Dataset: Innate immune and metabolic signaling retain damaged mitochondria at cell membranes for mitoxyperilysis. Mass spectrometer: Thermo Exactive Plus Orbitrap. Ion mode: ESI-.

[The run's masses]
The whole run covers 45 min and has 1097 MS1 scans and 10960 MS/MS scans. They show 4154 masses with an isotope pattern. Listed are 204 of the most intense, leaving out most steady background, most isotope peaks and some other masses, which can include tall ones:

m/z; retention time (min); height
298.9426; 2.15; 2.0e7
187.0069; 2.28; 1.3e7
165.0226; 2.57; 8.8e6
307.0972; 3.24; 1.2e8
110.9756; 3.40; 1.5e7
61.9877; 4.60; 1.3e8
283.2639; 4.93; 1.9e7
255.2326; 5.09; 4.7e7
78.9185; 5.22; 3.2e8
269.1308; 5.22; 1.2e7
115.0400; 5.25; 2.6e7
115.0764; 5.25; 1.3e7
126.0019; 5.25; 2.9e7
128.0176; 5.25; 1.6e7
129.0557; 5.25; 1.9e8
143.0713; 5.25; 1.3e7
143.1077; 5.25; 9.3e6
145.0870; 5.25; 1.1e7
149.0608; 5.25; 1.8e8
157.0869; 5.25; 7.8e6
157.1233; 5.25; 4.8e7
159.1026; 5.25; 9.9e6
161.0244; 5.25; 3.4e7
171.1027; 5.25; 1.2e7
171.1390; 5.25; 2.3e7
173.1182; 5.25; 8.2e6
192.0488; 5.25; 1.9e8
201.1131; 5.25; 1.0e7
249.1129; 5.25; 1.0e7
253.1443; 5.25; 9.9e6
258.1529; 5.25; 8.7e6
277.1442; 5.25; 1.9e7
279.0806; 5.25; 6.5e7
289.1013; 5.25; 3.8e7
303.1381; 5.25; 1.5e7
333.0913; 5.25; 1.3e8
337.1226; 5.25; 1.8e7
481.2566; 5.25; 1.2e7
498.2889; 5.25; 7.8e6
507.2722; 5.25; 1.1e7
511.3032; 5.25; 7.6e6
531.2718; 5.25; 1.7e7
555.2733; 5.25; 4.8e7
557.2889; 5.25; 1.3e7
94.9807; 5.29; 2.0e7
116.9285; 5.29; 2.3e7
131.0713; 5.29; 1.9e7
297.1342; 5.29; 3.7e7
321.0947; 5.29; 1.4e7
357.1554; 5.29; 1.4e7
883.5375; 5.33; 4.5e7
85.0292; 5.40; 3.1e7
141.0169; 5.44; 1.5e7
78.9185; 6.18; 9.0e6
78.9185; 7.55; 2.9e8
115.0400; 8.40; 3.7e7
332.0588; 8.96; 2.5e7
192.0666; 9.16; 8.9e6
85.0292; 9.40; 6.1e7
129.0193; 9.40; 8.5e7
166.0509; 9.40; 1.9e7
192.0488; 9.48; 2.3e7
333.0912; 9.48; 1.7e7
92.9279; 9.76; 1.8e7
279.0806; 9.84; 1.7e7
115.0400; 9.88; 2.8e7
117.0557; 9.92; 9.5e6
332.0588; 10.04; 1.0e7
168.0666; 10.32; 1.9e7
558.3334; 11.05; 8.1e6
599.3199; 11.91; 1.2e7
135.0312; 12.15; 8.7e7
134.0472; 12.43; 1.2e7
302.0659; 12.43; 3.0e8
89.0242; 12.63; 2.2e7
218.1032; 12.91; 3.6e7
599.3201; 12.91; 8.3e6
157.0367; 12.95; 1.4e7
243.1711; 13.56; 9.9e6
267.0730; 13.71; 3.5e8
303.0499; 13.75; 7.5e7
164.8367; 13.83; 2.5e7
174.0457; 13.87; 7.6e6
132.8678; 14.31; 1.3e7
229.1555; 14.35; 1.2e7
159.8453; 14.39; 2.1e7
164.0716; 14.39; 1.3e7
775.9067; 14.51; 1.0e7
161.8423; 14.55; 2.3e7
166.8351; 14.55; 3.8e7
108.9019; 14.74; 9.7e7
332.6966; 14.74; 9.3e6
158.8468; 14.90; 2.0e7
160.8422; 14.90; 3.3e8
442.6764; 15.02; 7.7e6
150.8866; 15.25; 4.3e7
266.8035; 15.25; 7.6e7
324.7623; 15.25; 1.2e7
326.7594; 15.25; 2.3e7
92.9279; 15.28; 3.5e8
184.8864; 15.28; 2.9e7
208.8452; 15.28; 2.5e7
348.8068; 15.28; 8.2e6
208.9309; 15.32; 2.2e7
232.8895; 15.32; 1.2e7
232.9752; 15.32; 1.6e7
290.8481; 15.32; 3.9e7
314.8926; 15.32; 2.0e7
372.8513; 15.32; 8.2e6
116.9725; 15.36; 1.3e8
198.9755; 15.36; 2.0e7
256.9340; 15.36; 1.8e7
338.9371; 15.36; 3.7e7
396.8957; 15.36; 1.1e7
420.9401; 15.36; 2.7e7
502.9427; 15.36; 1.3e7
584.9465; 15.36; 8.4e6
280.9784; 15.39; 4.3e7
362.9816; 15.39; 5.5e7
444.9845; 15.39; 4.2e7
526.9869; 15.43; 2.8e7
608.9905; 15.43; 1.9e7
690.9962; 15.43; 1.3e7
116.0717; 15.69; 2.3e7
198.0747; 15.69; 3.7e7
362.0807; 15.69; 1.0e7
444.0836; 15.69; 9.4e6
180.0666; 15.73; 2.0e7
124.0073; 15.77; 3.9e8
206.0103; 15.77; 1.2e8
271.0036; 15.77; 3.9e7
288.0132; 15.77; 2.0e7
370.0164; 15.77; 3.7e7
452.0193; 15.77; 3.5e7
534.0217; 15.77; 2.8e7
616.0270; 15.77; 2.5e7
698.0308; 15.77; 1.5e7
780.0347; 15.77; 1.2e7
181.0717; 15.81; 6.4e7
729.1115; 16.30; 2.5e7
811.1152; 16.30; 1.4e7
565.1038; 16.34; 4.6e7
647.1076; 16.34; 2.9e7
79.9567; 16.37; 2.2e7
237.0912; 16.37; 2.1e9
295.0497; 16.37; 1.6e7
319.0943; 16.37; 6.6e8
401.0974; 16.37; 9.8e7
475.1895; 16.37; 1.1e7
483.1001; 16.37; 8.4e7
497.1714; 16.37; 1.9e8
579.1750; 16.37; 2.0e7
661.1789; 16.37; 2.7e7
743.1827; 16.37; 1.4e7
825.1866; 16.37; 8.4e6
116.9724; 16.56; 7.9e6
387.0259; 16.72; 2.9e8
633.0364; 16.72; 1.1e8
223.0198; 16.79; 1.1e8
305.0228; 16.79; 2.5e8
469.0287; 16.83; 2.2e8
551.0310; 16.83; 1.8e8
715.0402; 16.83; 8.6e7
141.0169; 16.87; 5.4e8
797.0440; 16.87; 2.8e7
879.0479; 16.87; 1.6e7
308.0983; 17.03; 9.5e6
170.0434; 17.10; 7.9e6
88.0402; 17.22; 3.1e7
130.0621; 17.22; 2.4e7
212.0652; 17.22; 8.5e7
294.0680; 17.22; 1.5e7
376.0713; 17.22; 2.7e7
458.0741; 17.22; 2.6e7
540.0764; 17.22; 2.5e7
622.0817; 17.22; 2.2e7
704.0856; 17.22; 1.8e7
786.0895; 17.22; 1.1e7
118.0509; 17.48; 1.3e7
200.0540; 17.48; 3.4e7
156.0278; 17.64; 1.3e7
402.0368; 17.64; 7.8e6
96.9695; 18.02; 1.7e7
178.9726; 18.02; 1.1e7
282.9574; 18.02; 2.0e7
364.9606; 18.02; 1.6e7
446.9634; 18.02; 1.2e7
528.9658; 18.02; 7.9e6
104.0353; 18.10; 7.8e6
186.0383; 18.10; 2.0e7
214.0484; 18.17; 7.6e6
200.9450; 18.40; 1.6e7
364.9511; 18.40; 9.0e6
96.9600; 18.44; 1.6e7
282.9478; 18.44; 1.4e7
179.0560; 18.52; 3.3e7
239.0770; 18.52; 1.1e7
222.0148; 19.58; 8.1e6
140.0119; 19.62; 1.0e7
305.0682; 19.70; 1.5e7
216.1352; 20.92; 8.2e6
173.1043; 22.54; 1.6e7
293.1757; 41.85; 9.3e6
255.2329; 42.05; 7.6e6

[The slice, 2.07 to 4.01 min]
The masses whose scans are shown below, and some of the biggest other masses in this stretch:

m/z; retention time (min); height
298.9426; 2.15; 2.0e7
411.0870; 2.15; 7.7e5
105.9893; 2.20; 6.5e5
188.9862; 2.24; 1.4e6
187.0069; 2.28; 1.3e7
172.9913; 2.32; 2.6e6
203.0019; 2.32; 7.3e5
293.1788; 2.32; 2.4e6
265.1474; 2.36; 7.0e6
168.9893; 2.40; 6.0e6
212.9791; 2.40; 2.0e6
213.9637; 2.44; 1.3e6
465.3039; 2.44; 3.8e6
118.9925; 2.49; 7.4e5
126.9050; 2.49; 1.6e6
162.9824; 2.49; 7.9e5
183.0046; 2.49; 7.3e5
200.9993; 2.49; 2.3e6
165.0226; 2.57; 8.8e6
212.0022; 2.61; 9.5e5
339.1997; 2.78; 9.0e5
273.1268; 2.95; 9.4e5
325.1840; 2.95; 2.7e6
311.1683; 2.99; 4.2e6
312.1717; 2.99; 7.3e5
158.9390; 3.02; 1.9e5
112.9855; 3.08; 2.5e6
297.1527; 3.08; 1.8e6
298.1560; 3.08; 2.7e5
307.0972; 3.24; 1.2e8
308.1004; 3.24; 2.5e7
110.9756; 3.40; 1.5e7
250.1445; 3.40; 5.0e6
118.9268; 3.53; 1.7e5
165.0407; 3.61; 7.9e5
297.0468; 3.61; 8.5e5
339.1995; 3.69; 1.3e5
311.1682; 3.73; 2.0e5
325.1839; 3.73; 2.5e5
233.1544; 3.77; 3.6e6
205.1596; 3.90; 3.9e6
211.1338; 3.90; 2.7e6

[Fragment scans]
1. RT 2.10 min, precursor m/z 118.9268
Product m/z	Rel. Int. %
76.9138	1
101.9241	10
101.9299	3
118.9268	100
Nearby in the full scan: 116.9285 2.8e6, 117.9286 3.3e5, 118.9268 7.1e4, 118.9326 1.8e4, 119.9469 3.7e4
Likely inorganic or metal-containing ion. This scan alone may not settle the call.

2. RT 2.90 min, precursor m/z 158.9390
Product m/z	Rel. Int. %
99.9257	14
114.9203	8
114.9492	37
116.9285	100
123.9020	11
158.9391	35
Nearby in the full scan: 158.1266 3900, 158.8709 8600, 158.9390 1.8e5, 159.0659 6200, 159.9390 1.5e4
Likely inorganic or metal-containing ion.

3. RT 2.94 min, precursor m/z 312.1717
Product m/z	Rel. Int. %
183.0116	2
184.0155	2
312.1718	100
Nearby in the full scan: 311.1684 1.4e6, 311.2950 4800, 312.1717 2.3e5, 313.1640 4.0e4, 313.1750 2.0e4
Composition C17H27O3S-; not identified further. What was isolated is the M+1 isotope of that ion.

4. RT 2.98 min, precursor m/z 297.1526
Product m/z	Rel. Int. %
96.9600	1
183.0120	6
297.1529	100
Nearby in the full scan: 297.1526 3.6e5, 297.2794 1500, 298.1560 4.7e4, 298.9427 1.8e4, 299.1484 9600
Ion C16H25O3S-, likely [M-H]- of C16H26O3S; structure open. Class: Benzene and substituted derivatives. This scan alone may not settle the call.
Candidates for C16H26O3S [M-H]-, with the chance of each:
4-decan-2-ylbenzenesulfonic acid, CCCCCCCCC(C)c1ccc(S(=O)(=O)O)cc1 16%
4-decan-3-ylbenzenesulfonic acid, CCCCCCCC(CC)c1ccc(S(=O)(=O)O)cc1 6%
C10-LAS, CCCCCCC(CCC)c1ccc(S(=O)(=O)O)cc1 4%
4-decan-5-ylbenzenesulfonic acid, CCCCCC(CCCC)c1ccc(S(=O)(=O)O)cc1 3%
something else 71%
Assigned peaks:
183.0120: C8H7O3S-
297.1529: C16H25O3S- precursor

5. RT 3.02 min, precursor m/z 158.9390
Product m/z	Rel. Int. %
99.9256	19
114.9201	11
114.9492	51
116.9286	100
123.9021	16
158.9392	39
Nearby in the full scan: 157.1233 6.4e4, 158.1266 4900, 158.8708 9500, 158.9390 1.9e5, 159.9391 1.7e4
Likely inorganic or metal-containing ion.

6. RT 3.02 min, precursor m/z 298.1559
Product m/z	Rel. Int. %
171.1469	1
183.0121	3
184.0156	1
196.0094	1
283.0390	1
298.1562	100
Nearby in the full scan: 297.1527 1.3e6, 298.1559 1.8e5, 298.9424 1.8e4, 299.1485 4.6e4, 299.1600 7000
Ion C16H25O3S-, likely [M-H]- of C16H26O3S; structure open. What was isolated is the M+1 isotope of that ion.

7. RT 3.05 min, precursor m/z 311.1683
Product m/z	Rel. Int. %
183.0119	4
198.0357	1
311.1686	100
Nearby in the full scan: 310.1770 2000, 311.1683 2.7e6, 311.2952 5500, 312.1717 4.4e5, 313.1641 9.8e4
Tentatively 4-undecan-3-ylbenzenesulfonic acid, CCCCCCCCC(CC)c1ccc(S(=O)(=O)O)cc1 or a related isomer (C17H28O3S, [M-H]-). Class: Benzene and substituted derivatives.
Candidates for C17H28O3S [M-H]-, with the chance of each:
4-undecan-3-ylbenzenesulfonic acid, CCCCCCCCC(CC)c1ccc(S(=O)(=O)O)cc1 15%
4-undecan-2-ylbenzenesulfonic acid, CCCCCCCCCC(C)c1ccc(S(=O)(=O)O)cc1 8%
C11-LAS, CCCCCCC(CCCC)c1ccc(S(=O)(=O)O)cc1 3%
something else 74%
Assigned peaks:
183.0119: C8H7O3S-
198.0357: C9H10O3S-•
311.1686: C17H27O3S- precursor

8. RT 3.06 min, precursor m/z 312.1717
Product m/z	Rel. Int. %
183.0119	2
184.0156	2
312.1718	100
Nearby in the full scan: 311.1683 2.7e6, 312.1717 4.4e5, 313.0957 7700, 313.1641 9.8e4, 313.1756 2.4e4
Ion C17H27O3S-, likely [M-H]- of C17H28O3S; structure open. Class: Benzene and substituted derivatives. What was isolated is the M+1 isotope of that ion.

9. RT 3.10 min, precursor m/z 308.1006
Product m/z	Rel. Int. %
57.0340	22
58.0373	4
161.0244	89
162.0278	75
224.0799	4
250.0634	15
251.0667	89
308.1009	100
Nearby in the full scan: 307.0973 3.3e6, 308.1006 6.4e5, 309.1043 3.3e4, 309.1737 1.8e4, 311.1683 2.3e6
Composition C19H15O4-; not identified further. What was isolated is the M+1 isotope of that ion.

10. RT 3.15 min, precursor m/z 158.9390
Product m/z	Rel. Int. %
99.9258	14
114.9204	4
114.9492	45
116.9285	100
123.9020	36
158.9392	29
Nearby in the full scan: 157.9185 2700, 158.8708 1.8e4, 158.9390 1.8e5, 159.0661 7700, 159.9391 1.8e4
Likely inorganic or metal-containing ion.

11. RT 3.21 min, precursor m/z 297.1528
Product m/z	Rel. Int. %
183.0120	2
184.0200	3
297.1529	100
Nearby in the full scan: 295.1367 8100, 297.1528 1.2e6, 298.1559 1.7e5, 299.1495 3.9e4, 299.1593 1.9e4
Ion formula probably C16H25O3S-.
Candidates for C16H26O3S [M-H]-, with the chance of each:
4-decylbenzenesulfonic acid, CCCCCCCCCCc1ccc(S(=O)(=O)O)cc1 8%
4-decan-2-ylbenzenesulfonic acid, CCCCCCCCC(C)c1ccc(S(=O)(=O)O)cc1 4%
something else 88%
Assigned peaks:
183.0120: C8H7O3S-
184.0200: C8H8O3S-•
297.1529: C16H25O3S- precursor

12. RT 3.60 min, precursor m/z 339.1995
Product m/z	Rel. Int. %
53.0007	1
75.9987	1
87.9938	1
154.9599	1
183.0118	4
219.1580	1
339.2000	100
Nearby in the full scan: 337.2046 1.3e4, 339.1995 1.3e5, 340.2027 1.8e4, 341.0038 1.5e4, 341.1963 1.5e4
Ranked ion formulas (unconfirmed): C19H31O3S-, score 0.13.

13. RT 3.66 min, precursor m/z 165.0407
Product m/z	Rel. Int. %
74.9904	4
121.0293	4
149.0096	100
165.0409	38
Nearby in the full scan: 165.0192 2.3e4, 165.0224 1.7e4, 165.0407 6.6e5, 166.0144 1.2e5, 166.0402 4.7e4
Ranked ion formulas (unconfirmed): C6H13OS2-, score 0.34.

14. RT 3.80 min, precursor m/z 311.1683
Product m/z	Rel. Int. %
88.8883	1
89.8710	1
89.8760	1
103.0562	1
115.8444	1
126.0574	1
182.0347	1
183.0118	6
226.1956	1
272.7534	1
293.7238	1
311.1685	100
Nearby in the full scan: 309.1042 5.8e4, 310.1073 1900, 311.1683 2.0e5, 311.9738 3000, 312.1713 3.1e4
Likely C11-LAS, CCCCCCC(CCCC)c1ccc(S(=O)(=O)O)cc1 or a close isomer (C17H28O3S, [M-H]-).
Candidates for C17H28O3S [M-H]-, with the chance of each:
C11-LAS, CCCCCCC(CCCC)c1ccc(S(=O)(=O)O)cc1 23%
4-undecan-3-ylbenzenesulfonic acid, CCCCCCCCC(CC)c1ccc(S(=O)(=O)O)cc1 12%
4-undecylbenzenesulfonic acid, CCCCCCCCCCCc1ccc(S(=O)(=O)O)cc1 5%
something else 60%
Assigned peaks:
103.0562: C8H7-
183.0118: C8H7O3S-
311.1685: C17H27O3S- precursor

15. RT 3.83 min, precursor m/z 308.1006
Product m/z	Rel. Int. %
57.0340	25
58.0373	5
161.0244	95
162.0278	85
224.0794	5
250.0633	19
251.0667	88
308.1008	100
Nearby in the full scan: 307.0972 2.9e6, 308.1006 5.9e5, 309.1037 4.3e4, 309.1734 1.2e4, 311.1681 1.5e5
Composition C19H15O4-; not identified further. What was isolated is the M+1 isotope of that ion.

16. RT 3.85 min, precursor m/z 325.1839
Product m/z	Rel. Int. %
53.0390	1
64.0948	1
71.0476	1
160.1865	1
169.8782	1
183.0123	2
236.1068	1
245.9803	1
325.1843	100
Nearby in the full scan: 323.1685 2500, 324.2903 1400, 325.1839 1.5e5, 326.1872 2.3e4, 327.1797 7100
Composition C18H29O3S-; not identified further. This scan alone may not settle the call.

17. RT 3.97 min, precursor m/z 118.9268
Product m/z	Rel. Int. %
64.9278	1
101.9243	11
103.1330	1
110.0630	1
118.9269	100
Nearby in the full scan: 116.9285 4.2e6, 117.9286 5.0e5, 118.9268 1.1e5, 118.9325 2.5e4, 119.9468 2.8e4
Likely inorganic or metal-containing ion.

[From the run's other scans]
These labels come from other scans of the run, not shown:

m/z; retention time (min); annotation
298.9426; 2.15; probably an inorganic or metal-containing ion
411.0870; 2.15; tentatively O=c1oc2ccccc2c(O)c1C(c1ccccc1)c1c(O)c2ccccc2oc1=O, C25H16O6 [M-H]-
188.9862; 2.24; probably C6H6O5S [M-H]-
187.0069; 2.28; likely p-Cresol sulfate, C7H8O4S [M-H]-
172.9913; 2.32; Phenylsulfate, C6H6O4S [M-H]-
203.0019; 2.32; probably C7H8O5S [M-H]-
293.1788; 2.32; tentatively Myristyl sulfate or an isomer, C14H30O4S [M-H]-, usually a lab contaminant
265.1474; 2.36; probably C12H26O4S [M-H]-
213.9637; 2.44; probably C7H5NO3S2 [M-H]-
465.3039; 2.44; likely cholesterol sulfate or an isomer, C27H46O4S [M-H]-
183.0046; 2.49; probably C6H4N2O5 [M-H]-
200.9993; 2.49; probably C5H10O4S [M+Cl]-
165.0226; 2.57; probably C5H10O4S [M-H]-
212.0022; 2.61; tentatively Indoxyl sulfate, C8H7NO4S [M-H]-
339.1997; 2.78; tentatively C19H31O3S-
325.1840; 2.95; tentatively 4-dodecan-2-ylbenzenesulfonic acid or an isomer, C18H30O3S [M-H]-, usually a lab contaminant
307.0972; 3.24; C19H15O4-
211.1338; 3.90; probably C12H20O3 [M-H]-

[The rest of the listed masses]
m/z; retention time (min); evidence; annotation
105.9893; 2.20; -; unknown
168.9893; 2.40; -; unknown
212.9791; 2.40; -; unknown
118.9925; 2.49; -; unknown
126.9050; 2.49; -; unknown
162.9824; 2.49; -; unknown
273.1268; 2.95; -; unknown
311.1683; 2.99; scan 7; tentatively 4-undecan-3-ylbenzenesulfonic acid or an isomer, C17H28O3S [M-H]-, usually a lab contaminant
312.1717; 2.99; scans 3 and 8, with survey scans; probably an isotope peak of 311.1683
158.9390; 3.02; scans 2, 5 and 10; probably an inorganic or metal-containing ion
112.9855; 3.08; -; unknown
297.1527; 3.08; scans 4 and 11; probably C16H26O3S [M-H]-
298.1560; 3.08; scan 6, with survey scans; probably an isotope peak of 297.1527
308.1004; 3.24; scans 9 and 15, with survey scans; probably an isotope peak of 307.0972
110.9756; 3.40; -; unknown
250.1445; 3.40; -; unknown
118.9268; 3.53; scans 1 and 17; probably an inorganic or metal-containing ion
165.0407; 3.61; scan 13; unknown
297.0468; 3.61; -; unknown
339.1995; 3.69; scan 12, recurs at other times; unknown (perhaps background, or a peak's tail)
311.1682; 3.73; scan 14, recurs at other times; likely C11-LAS or an isomer, C17H28O3S [M-H]-, usually a lab contaminant (perhaps background, or a peak's tail)
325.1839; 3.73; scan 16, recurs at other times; probably C18H29O3S- (perhaps background, or a peak's tail)
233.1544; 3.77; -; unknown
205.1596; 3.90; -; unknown